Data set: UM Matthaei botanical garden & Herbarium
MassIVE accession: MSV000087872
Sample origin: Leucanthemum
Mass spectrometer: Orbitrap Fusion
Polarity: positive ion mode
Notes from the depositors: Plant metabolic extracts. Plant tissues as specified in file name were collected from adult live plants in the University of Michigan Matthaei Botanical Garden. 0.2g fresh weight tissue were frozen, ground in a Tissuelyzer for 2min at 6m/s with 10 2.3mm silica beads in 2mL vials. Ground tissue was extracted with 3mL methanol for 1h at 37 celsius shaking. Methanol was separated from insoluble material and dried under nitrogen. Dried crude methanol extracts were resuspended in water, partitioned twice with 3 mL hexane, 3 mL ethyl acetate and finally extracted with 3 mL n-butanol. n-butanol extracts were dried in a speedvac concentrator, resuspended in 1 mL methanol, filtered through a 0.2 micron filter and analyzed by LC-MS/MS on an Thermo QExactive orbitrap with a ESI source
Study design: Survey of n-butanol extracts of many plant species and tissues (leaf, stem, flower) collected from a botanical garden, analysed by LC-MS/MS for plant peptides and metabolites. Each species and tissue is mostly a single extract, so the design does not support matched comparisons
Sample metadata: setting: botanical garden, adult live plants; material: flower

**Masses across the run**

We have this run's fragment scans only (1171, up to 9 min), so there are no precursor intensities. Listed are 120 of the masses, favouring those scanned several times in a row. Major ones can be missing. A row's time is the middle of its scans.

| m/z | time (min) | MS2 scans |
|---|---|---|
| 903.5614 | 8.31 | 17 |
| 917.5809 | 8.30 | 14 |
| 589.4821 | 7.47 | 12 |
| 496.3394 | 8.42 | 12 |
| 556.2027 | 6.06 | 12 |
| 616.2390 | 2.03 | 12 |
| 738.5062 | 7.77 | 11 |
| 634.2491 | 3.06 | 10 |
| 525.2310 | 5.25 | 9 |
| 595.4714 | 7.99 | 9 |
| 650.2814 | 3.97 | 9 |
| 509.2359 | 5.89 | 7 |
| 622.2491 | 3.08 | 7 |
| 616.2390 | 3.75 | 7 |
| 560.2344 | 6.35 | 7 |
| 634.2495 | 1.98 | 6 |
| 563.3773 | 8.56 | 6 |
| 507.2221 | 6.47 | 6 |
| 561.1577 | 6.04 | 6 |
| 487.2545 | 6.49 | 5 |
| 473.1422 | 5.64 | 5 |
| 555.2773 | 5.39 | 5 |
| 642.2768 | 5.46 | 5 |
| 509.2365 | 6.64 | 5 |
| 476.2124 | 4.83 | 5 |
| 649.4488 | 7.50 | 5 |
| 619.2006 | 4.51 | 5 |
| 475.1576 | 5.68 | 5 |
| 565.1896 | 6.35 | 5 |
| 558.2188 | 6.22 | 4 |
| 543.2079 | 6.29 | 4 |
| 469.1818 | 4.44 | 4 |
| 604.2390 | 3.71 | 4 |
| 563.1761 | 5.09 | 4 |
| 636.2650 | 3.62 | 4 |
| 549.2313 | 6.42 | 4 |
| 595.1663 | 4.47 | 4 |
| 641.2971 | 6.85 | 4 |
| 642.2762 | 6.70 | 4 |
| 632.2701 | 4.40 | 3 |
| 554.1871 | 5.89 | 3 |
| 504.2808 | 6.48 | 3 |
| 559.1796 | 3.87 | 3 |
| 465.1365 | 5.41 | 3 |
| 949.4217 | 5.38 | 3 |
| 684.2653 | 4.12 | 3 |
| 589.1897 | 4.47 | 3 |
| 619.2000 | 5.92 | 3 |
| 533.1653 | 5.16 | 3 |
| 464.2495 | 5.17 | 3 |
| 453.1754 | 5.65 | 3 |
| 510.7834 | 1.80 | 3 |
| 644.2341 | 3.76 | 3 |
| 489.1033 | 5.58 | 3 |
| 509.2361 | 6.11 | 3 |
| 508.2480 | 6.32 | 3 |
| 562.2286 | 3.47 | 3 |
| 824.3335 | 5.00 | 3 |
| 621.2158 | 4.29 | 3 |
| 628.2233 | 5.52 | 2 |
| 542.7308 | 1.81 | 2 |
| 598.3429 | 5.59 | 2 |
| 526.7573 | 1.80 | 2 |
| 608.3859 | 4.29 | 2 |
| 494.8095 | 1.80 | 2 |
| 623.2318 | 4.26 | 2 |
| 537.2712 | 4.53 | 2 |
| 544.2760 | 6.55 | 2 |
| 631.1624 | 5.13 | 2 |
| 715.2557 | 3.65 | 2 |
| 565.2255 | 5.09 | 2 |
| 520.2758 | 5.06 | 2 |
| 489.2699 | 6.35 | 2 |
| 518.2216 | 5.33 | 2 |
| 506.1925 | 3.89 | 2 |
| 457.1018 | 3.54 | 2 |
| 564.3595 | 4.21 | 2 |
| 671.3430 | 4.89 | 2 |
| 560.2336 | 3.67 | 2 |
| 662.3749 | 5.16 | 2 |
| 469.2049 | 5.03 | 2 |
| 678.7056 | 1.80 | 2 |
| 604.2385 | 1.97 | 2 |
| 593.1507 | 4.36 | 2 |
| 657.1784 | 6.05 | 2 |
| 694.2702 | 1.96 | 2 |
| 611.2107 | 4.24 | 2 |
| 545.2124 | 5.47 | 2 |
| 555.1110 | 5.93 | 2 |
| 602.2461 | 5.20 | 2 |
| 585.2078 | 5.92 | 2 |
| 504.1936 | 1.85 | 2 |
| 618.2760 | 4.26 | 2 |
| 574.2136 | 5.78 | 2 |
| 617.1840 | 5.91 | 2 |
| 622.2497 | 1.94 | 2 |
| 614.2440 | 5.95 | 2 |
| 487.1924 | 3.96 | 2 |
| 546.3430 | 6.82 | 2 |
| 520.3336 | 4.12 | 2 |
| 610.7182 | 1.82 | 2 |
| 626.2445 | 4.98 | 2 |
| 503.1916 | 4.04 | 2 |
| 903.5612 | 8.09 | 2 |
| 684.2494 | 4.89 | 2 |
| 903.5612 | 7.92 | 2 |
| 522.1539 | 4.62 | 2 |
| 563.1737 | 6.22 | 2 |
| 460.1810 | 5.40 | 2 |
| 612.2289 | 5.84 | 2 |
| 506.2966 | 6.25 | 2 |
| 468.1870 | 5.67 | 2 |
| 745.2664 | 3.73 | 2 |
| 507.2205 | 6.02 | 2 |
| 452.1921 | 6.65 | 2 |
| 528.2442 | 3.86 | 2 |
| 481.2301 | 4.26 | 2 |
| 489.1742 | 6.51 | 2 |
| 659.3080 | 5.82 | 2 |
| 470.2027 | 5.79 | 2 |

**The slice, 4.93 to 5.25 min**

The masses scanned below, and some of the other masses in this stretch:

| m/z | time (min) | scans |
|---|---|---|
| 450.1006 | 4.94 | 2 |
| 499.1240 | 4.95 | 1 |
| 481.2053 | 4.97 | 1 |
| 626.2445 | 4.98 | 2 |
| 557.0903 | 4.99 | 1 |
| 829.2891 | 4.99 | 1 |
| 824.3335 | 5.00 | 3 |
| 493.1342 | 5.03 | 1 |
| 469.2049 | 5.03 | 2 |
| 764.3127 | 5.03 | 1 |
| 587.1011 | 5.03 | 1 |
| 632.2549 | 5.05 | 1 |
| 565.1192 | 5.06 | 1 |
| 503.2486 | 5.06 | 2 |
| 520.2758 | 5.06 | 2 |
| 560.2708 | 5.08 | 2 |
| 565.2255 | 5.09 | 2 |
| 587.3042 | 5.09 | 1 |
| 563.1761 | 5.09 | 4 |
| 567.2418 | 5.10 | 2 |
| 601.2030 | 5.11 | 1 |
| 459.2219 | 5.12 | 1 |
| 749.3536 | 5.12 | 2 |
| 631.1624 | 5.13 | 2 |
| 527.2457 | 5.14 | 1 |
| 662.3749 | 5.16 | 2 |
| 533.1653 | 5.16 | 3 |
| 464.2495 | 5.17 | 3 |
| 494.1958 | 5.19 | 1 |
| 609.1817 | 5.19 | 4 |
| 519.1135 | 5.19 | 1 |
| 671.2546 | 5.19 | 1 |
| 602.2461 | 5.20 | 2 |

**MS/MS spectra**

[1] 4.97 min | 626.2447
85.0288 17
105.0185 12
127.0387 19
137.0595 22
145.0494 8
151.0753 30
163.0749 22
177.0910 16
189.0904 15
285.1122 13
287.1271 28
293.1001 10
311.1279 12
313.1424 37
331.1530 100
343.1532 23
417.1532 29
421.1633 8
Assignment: Ion C29H40NO14+, likely [M+NH4]+ of C29H36O14; structure open.
Peaks:
85.0288 C4H5O2+
105.0185 C3H5O4+
127.0387 C6H7O3+
137.0595 C8H9O2+
145.0494 C6H9O4+
151.0753 C9H11O2+
163.0749 C10H11O2+
177.0910 C11H13O2+
189.0904 C12H13O2+
285.1122 C17H17O4+
287.1271 C17H19O4+
293.1001 C15H17O6+
311.1279 C19H19O4+
313.1424 C19H21O4+
331.1530 C19H23O5+
343.1532 C20H23O5+
417.1532 C22H25O8+
Possible structures for C29H36O14 [M+NH4]+ (probability):
COc1cc(C2Oc3c(OC)cc(CCCO)cc3C2COC2OC(COC(=O)CC(=O)O)C(O)C(O)C2O)ccc1O (in silico) 21%
something else 79%

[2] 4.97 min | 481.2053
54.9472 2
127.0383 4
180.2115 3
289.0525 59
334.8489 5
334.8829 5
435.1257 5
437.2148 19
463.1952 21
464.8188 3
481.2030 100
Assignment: Ion C22H34NaO10+, likely [M+Na]+ of C22H34O10; structure open.
Peaks:
127.0383 C6H7O3+
289.0525 C9H14NaO9+ (loss of C13H20O)
437.2148 C21H34NaO8+ (loss of CO2)
463.1952 C22H32NaO9+ (loss of H2O)
481.2030 C22H34NaO10+ (precursor)
Possible structures for C22H34O10 [M+Na]+ (probability):
CC1=CC(O)CC(C)(C)C1C=CC(C)OC1OC(COC(=O)CC(=O)O)C(O)C(O)C1O (in silico) 10%
CC1=C(C=CC(C)O)C(C)(C)CC(OC2OC(COC(=O)CC(=O)O)C(O)C(O)C2O)C1 (in silico) 4%
something else 86%

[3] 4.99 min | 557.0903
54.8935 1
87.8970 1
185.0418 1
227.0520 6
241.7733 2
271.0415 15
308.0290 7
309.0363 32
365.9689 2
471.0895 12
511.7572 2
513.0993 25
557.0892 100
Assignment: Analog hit: Quercetin 3-O-malonylglucoside | O=C(O)CC(=O)OCC1OC(Oc2c(-c3ccc(O)c(O)c3)oc3cc(O)cc(O)c3c2=O)C(O)C(O)C1O | [M+Na]+ | delta -15.9949 | -O. (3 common, 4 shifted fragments) So [M+Na]+ of C24H22O14. Treat the relationship as a lead only.
Peaks:
185.0418 C6H10NaO5+
227.0520 C8H12NaO6+
271.0415 C9H12NaO8+
308.0290 C15H9NaO6+•
309.0363 C15H10NaO6+
471.0895 C21H20NaO11+ (loss of C3H2O3)
513.0993 C23H22NaO12+ (loss of CO2)
557.0892 C24H22NaO14+ (precursor)

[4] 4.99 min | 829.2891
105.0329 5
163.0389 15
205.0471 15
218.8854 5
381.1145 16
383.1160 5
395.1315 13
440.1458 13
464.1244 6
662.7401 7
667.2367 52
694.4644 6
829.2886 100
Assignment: Ion C39H50NaO18+, likely [M+Na]+ of C39H50O18; structure open. Class: Lignan glycosides.
Peaks:
105.0329 C7H5O+
163.0389 C9H7O3+
205.0471 C9H10NaO4+
667.2367 C33H40NaO13+ (loss of C6H10O5)
829.2886 C39H50NaO18+ (precursor)
Possible structures for C39H50O18 [M+Na]+ (probability):
COc1cc(C2OCC3C(c4cc(OC)c(OC(CO)C(O)c5cc(OC)c(OC6OC(CO)C(O)C(O)C6O)c(OC)c5)c(OC)c4)OCC23)cc(OC)c1O 29%
COc1cc(C(O)C(CO)Oc2c(OC)cc(C3OCC4C(c5cc(OC)c(OC6OC(CO)C(O)C(O)C6O)c(OC)c5)OCC34)cc2OC)cc(OC)c1O 7%
COc1cc(C2OCC3C(c4cc(OC)c(OC(CO)C(O)c5ccc(OC)c(OC6OC(CO)C(O)C(O)C6O)c5OC)c(OC)c4)OCC23)cc(OC)c1O (in silico) 3%
something else 61%

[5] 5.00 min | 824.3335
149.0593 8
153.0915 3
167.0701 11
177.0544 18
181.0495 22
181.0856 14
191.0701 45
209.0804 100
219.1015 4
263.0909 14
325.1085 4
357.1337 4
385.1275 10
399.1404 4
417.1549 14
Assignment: Comes out with scan 4, and together they fit one molecule, C39H50O18, as [M+Na]+ there and [M+NH4]+ here. That would make the ion C39H54NO18+.
Peaks:
149.0593 C9H9O2+
167.0701 C9H11O3+
177.0544 C10H9O3+
181.0495 C9H9O4+
181.0856 C10H13O3+
191.0701 C11H11O3+
209.0804 C11H13O4+
263.0909 C14H15O5+
385.1275 C21H21O7+
399.1404 C29H19O2+
417.1549 C22H25O8+
Possible structures for C39H50O18 [M+NH4]+ (probability):
COc1cc(C2OCC3C(c4cc(OC)c(OC(CO)C(O)c5cc(OC)c(OC6OC(CO)C(O)C(O)C6O)c(OC)c5)c(OC)c4)OCC23)cc(OC)c1O 9%
COc1cc(C(O)C(CO)Oc2c(OC)cc(C3OCC4C(c5cc(OC)c(OC6OC(CO)C(O)C(O)C6O)c(OC)c5)OCC34)cc2OC)cc(OC)c1O 7%
something else 84%

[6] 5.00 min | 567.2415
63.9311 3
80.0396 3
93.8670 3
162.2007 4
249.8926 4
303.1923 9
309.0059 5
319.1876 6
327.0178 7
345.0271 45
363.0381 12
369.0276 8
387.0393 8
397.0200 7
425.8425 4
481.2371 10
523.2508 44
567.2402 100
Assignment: Neutral losses: CO2 to 523.2508. Candidate ion formulas, none certain: C32H37N2NaO4P+, score 0.17. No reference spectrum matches.

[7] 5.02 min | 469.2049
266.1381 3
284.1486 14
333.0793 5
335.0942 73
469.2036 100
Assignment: Tentative composition C21H34NaO10+.
Peaks:
333.0793 C11H18NaO10+ (loss of C10H16)
335.0942 C11H20NaO10+ (loss of C10H14)
469.2036 C21H34NaO10+ (precursor)

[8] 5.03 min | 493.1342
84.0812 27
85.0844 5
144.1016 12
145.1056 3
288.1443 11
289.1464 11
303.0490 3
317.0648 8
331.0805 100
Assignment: Neutral losses: C6H10O5 to 331.0805. Small ions: 84.0812 C5H10N+. Formula: undetermined. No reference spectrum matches.

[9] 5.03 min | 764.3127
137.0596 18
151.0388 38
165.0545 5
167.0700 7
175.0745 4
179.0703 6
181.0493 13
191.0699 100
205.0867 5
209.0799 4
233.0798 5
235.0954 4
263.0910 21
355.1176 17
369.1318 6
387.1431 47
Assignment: [M+NH4]+ of C37H46O16; a weak lead is COc1cc(C2OC(c3cc(OC)c(OC(CO)C(O)c4ccc(OC5OC(CO)C(O)C(O)C5O)c(OC)c4)c(OC)c3)C3COCC23)ccc1O or something close to it. Class: Lignan glycosides.
Peaks:
137.0596 C8H9O2+
151.0388 C8H7O3+
165.0545 C9H9O3+
167.0700 C9H11O3+
179.0703 C10H11O3+
181.0493 C9H9O4+
191.0699 C11H11O3+
205.0867 C12H13O3+
233.0798 C13H13O4+
235.0954 C13H15O4+
263.0910 C14H15O5+
355.1176 C20H19O6+
369.1318 C21H21O6+
387.1431 C21H23O7+

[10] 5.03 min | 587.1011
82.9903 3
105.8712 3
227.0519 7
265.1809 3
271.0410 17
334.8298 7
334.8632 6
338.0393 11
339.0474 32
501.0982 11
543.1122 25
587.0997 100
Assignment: Ion C25H24NaO15+, likely [M+Na]+ of C25H24O15; structure open. Class: Flavonoids.
Peaks:
227.0519 C8H12NaO6+
338.0393 C16H11NaO7+•
339.0474 C16H12NaO7+
501.0982 C22H22NaO12+ (loss of C3H2O3)
543.1122 C24H24NaO13+ (loss of CO2)
587.0997 C25H24NaO15+ (precursor)
Possible structures for C25H24O15 [M+Na]+ (probability):
Isorhamnetin 3-(6''-malonylglucoside), COc1cc(-c2oc3cc(O)cc(O)c3c(=O)c2OC2OC(COC(=O)CC(=O)O)C(O)C(O)C2O)ccc1O 23%
COc1cc(O)c2c(=O)c(OC3OC(COC(=O)CC(=O)O)C(O)C(O)C3O)c(-c3ccc(O)c(O)c3)oc2c1 (in silico) 9%
COc1ccc(-c2oc3cc(O)cc(O)c3c(=O)c2OC2OC(COC(=O)CC(=O)O)C(O)C(O)C2O)cc1O (in silico) 3%
something else 65%

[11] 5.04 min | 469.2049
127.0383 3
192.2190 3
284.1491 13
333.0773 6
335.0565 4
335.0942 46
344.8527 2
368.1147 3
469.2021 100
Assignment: Tentative composition C21H34NaO10+.
Peaks:
127.0383 C6H7O3+
333.0773 C11H18NaO10+ (loss of C10H16)
335.0942 C11H20NaO10+ (loss of C10H14)
469.2021 C21H34NaO10+ (precursor)

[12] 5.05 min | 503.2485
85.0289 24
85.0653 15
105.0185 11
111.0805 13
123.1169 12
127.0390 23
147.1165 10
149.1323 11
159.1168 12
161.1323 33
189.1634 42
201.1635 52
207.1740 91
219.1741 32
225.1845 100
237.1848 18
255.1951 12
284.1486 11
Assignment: Ion C24H39O11+, likely [M+H]+ of C24H38O11; structure open.
Peaks:
85.0289 C4H5O2+
85.0653 C5H9O+
105.0185 C3H5O4+
111.0805 C7H11O+
123.1169 C9H15+
127.0390 C6H7O3+
147.1165 C11H15+
149.1323 C11H17+
159.1168 C12H15+
161.1323 C12H17+
189.1634 C14H21+
201.1635 C15H21+
207.1740 C14H23O+
219.1741 C15H23O+
225.1845 C14H25O2+
237.1848 C15H25O2+
255.1951 C15H27O3+

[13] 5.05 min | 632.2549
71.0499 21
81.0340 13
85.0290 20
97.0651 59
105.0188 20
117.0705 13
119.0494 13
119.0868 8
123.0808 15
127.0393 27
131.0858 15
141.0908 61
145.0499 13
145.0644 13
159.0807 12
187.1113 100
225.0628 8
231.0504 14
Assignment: Tentative composition C28H42NO15+.
Peaks:
71.0499 C4H7O+
81.0340 C5H5O+
85.0290 C4H5O2+
97.0651 C6H9O+
105.0188 C3H5O4+
117.0705 C9H9+
119.0494 C8H7O+
119.0868 C9H11+
123.0808 C8H11O+
127.0393 C6H7O3+
131.0858 C10H11+
141.0908 C8H13O2+
145.0499 C6H9O4+
145.0644 C10H9O+
159.0807 C11H11O+
187.1113 C13H15O+
231.0504 C9H11O7+

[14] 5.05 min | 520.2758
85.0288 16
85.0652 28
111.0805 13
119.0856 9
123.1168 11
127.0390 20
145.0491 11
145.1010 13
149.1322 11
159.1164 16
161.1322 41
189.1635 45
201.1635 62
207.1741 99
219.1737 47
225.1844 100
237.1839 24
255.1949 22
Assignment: Appears at about the same time as scan 12, and together they fit one molecule, C24H38O11, as [M+H]+ there and [M+NH4]+ here. The ion is then C24H42NO11+.
Peaks:
85.0288 C4H5O2+
85.0652 C5H9O+
111.0805 C7H11O+
119.0856 C9H11+
123.1168 C9H15+
127.0390 C6H7O3+
145.0491 C6H9O4+
145.1010 C11H13+
149.1322 C11H17+
159.1164 C12H15+
161.1322 C12H17+
189.1635 C14H21+
201.1635 C15H21+
207.1741 C14H23O+
219.1737 C15H23O+
225.1844 C14H25O2+
237.1839 C15H25O2+
255.1949 C15H27O3+

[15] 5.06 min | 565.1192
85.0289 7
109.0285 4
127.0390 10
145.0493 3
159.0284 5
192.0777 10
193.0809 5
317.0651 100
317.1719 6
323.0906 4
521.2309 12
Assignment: Elutes with scan 10, and together they fit one molecule, C25H24O15, as [M+Na]+ there and [M+H]+ here. Likely Isorhamnetin 3-(6''-malonylglucoside), COc1cc(-c2oc3cc(O)cc(O)c3c(=O)c2OC2OC(COC(=O)CC(=O)O)C(O)C(O)C2O)ccc1O or a close isomer (C25H24O15, [M+H]+). Class: Flavonoids.
Peaks:
85.0289 C4H5O2+
109.0285 C6H5O2+
127.0390 C6H7O3+
159.0284 C6H7O5+
192.0777 C11H12O3+•
317.0651 C16H13O7+
Possible structures for C25H24O15 [M+H]+ (probability):
Isorhamnetin 3-(6''-malonylglucoside), COc1cc(-c2oc3cc(O)cc(O)c3c(=O)c2OC2OC(COC(=O)CC(=O)O)C(O)C(O)C2O)ccc1O 34%
something else 66%

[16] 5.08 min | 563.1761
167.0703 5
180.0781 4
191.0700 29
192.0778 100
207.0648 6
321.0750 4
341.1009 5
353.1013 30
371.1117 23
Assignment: Ion C27H31O13+, likely [M+H]+ of C27H30O13; structure open.
Peaks:
167.0703 C9H11O3+
191.0700 C11H11O3+
192.0778 C11H12O3+•
207.0648 C11H11O4+
341.1009 C19H17O6+
353.1013 C20H17O6+
371.1117 C20H19O7+ (loss of C7H12O6)

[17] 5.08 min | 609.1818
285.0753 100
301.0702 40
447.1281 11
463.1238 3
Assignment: [M+H]+ of C28H32O15; a weak lead is COc1ccc(-c2oc3cc(OC4OC(CO)C(O)C(O)C4OC4OC(C)C(O)C(O)C4O)cc(O)c3c(=O)c2O)cc1 or something close to it.
Peaks:
285.0753 C16H13O5+
301.0702 C16H13O6+
447.1281 C22H23O10+ (loss of C6H10O5)

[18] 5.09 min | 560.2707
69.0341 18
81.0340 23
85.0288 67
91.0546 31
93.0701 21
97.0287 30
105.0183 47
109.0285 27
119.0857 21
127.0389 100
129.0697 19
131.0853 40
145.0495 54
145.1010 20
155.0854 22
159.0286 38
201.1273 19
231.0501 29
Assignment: Ion C26H42NO12+, likely [M+NH4]+ of C26H38O12; structure open.
Peaks:
69.0341 C4H5O+
81.0340 C5H5O+
85.0288 C4H5O2+
91.0546 C7H7+
93.0701 C7H9+
97.0287 C5H5O2+
105.0183 C3H5O4+
109.0285 C6H5O2+
119.0857 C9H11+
127.0389 C6H7O3+
129.0697 C10H9+
131.0853 C10H11+
145.0495 C6H9O4+
145.1010 C11H13+
155.0854 C12H11+
159.0286 C6H7O5+
201.1273 C14H17O+
231.0501 C9H11O7+

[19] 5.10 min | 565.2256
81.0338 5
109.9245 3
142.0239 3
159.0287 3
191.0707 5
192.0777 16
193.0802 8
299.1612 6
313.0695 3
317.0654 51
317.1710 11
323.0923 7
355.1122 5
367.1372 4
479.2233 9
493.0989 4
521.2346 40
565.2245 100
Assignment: Comes out with scan 18, and together they fit one molecule, C26H38O12, as [M+NH4]+ there and [M+Na]+ here. The ion is then C26H38NaO12+.
Peaks:
81.0338 C5H5O+
159.0287 C6H7O5+
191.0707 C11H11O3+
192.0777 C11H12O3+•
299.1612 C17H24NaO3+
313.0695 C15H14NaO6+
317.0654 C14H14NaO7+
317.1710 C17H26NaO4+
479.2233 C23H36NaO9+ (loss of C3H2O3)
521.2346 C25H38NaO10+ (loss of CO2)
565.2245 C26H38NaO12+ (precursor)

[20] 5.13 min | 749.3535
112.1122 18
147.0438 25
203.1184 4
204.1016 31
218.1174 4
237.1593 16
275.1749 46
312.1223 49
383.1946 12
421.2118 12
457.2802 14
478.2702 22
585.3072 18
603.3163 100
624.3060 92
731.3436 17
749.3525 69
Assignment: Neutral losses: H2O to 731.3436. Small ions: 112.1122 C7H14N+. Formula: undetermined. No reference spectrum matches.

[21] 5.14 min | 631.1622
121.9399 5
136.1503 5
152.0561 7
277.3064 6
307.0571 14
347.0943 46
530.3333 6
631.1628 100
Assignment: Elutes with scan 17, and the two masses fit one molecule, C28H32O15, as [M+H]+ there and [M+Na]+ here. That would make the ion C28H32NaO15+.
Peaks:
307.0571 C16H12NaO5+
631.1628 C28H32NaO15+ (precursor)
Possible structures for C28H32O15 [M+Na]+ (probability):
COc1ccc(-c2coc3cc(OC4OC(COC5OC(CO)C(O)C(O)C5O)C(O)C(O)C4O)cc(O)c3c2=O)cc1 20%
COc1c(CO)c(OC2OC(COC3OC(CO)C(O)C(O)C3O)C(O)C(O)C2O)cc2c1C(=O)c1ccccc1C2=O 3%
something else 77%

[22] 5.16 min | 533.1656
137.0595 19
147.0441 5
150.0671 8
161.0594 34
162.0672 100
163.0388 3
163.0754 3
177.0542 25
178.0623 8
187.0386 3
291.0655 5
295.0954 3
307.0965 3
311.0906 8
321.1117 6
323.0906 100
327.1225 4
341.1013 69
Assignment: Ion C26H29O12+, likely [M+H]+ of C26H28O12; structure open.
Peaks:
137.0595 C8H9O2+
147.0441 C9H7O2+
161.0594 C10H9O2+
162.0672 C10H10O2+•
177.0542 C10H9O3+
291.0655 C18H11O4+
311.0906 C18H15O5+
321.1117 C20H17O4+
323.0906 C19H15O5+
341.1013 C19H17O6+ (loss of C7H12O6)

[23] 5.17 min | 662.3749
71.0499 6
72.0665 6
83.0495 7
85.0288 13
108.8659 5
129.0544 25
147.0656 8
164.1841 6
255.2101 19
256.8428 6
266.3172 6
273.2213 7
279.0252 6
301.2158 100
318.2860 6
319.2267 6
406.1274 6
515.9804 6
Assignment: Ion C32H56NO13+, likely [M+NH4]+ of C32H52O13; structure open. Class: Prenol lipids.
Peaks:
71.0499 C4H7O+
83.0495 C5H7O+
85.0288 C4H5O2+
129.0544 C6H9O3+
147.0656 C6H11O4+
255.2101 C19H27+
273.2213 C19H29O+
301.2158 C20H29O2+
319.2267 C20H31O3+

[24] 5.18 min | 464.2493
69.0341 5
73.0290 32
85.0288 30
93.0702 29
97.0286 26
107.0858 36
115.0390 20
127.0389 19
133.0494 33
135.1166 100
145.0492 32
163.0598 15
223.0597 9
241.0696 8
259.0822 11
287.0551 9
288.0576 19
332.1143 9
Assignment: Ion C21H38NO10+, likely [M+NH4]+ of C21H34O10; structure open. Class: Prenol lipids.
Peaks:
69.0341 C4H5O+
73.0290 C3H5O2+
85.0288 C4H5O2+
93.0702 C7H9+
97.0286 C5H5O2+
107.0858 C8H11+
115.0390 C5H7O3+
127.0389 C6H7O3+
133.0494 C5H9O4+
135.1166 C10H15+
145.0492 C6H9O4+
163.0598 C6H11O5+
223.0597 C11H11O5+
241.0696 C11H13O6+
259.0822 C11H15O7+
Possible structures for C21H34O10 [M+NH4]+ (probability):
CC1(C)C2CC=C(COC3OC(COC4OCC(O)(CO)C4O)C(O)C(O)C3O)C1C2 7%
CC1(C)C2CC=C(COC3OC(COC4OC(CO)C(O)C4O)C(O)C(O)C3O)C1C2 6%
CC1(C)C2C=C(COC3OC(COC4OCC(O)(CO)C4O)C(O)C(O)C3O)CC1C2 6%
CC1(C)C2CC=C(COC3OC(COC4OCC(O)C(O)C4O)C(O)C(O)C3O)C1C2 5%
something else 76%

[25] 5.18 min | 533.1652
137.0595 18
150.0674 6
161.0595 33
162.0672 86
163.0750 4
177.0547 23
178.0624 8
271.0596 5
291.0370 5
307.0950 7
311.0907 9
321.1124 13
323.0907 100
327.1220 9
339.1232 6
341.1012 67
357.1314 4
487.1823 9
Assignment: Ion C26H29O12+, likely [M+H]+ of C26H28O12; structure open.
Peaks:
137.0595 C8H9O2+
161.0595 C10H9O2+
162.0672 C10H10O2+•
163.0750 C10H11O2+
177.0547 C10H9O3+
271.0596 C15H11O5+
291.0370 C10H11O10+
307.0950 C19H15O4+
311.0907 C18H15O5+
321.1124 C20H17O4+
323.0907 C19H15O5+
327.1220 C19H19O5+
339.1232 C20H19O5+ (loss of C6H10O7)
341.1012 C19H17O6+ (loss of C7H12O6)

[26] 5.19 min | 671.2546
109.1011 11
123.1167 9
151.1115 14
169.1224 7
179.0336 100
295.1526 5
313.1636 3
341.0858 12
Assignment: Candidate ion formulas, none certain: C31H43O16+, score 0.61. If right, neutral C31H42O16, [M+H]+. If C31H43O16+: assigned product ions: 341.0858 C15H17O9+, 295.1526 C16H23O5+, 179.0336 C9H7O4+, 169.1224 C10H17O2+, 151.1115 C10H15O+, 123.1167 C9H15+, 109.1011 C8H13+. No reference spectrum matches.

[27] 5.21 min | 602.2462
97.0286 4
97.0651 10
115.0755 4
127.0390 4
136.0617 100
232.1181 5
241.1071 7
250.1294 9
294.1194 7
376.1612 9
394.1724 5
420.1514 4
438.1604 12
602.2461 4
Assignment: Tentative composition C27H40NO14+. This scan alone may not settle the call.
Peaks:
97.0286 C5H5O2+
97.0651 C6H9O+
127.0390 C6H7O3+
232.1181 C10H18NO5+
241.1071 C12H17O5+
250.1294 C10H20NO6+
294.1194 C11H20NO8+
376.1612 C16H26NO9+
394.1724 C16H28NO10+
438.1604 C17H28NO12+ (loss of C10H12O2)
602.2461 C27H40NO14+ (precursor)

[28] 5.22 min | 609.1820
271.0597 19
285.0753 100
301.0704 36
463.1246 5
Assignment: [M+H]+ of C28H32O15; a weak lead is COc1ccc(-c2oc3cc(OC4OC(CO)C(O)C(O)C4OC4OC(C)C(O)C(O)C4O)cc(O)c3c(=O)c2O)cc1 or something close to it.
Peaks:
271.0597 C15H11O5+
285.0753 C16H13O5+
301.0704 C16H13O6+
463.1246 C22H23O11+ (loss of C6H10O4)

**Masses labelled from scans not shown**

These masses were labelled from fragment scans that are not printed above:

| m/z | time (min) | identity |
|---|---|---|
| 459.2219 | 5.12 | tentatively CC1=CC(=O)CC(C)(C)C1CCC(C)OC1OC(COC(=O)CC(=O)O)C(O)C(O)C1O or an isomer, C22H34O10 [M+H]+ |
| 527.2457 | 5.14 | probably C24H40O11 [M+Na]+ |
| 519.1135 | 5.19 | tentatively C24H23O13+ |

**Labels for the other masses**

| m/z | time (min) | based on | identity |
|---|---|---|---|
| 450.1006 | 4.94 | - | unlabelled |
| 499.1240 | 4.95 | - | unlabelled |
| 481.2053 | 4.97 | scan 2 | probably C22H34O10 [M+Na]+ |
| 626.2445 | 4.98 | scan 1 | probably C29H36O14 [M+NH4]+ |
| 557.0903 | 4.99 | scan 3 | probably C24H22O14 [M+Na]+ |
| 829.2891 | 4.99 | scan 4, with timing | probably [M+Na]+ of the molecule that gives 824.3335 (C39H50O18) |
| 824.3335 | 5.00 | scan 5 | probably C39H50O18 [M+NH4]+ |
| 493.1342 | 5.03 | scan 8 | unlabelled |
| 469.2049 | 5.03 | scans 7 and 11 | tentatively C21H34NaO10+ |
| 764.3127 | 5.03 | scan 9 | tentatively COc1cc(C2OC(c3cc(OC)c(OC(CO)C(O)c4ccc(OC5OC(CO)C(O)C(O)C5O)c(OC)c4)c(OC)c3)C3COCC23)ccc1O or an isomer, C37H46O16 [M+NH4]+ |
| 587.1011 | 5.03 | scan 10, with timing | probably [M+Na]+ of the molecule that gives 565.1192 (likely Isorhamnetin 3-(6''-malonylglucoside) or an isomer) |
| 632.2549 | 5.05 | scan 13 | tentatively C28H42NO15+ |
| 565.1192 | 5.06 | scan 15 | likely Isorhamnetin 3-(6''-malonylglucoside) or an isomer, C25H24O15 [M+H]+ |
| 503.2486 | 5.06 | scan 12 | probably C24H38O11 [M+H]+ |
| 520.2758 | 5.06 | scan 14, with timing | probably [M+NH4]+ of the molecule that gives 503.2486 (C24H38O11) |
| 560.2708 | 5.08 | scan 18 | probably C26H38O12 [M+NH4]+ |
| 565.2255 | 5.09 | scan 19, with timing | probably [M+Na]+ of the molecule that gives 560.2708 (C26H38O12) |
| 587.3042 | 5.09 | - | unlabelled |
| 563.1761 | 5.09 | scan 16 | probably C27H30O13 [M+H]+ |
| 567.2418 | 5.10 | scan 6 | unlabelled |
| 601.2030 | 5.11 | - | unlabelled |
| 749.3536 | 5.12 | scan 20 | unlabelled |
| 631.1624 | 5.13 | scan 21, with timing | probably [M+Na]+ of the molecule that gives 609.1817 (C28H32O15) |
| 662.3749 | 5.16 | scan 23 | probably C32H52O13 [M+NH4]+ |
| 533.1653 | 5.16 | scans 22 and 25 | probably C26H28O12 [M+H]+ |
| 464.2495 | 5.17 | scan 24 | probably C21H34O10 [M+NH4]+ |
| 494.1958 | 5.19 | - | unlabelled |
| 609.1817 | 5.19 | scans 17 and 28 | tentatively COc1ccc(-c2oc3cc(OC4OC(CO)C(O)C(O)C4OC4OC(C)C(O)C(O)C4O)cc(O)c3c(=O)c2O)cc1 or an isomer, C28H32O15 [M+H]+ |
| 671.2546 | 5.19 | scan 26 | unlabelled |
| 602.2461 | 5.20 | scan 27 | tentatively C27H40NO14+ |

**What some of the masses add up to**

- At 5.00 min, 2 masses probably come from one molecule, C39H50O18: 824.3335 [M+NH4]+ and 829.2891 [M+Na]+.
- At 5.06 min, 2 masses probably come from one molecule, likely Isorhamnetin 3-(6''-malonylglucoside) or an isomer (C25H24O15): 565.1192 [M+H]+ and 587.1011 [M+Na]+.
- At 5.06 min, 2 masses probably come from one molecule, C24H38O11: 503.2486 [M+H]+ and 520.2758 [M+NH4]+.
- At 5.08 min, 2 masses probably come from one molecule, C26H38O12: 560.2708 [M+NH4]+ and 565.2255 [M+Na]+.
- At 5.19 min, 2 masses probably come from one molecule, tentatively COc1ccc(-c2oc3cc(OC4OC(CO)C(O)C(O)C4OC4OC(C)C(O)C(O)C4O)cc(O)c3c(=O)c2O)cc1 or an isomer (C28H32O15): 609.1817 [M+H]+ and 631.1624 [M+Na]+.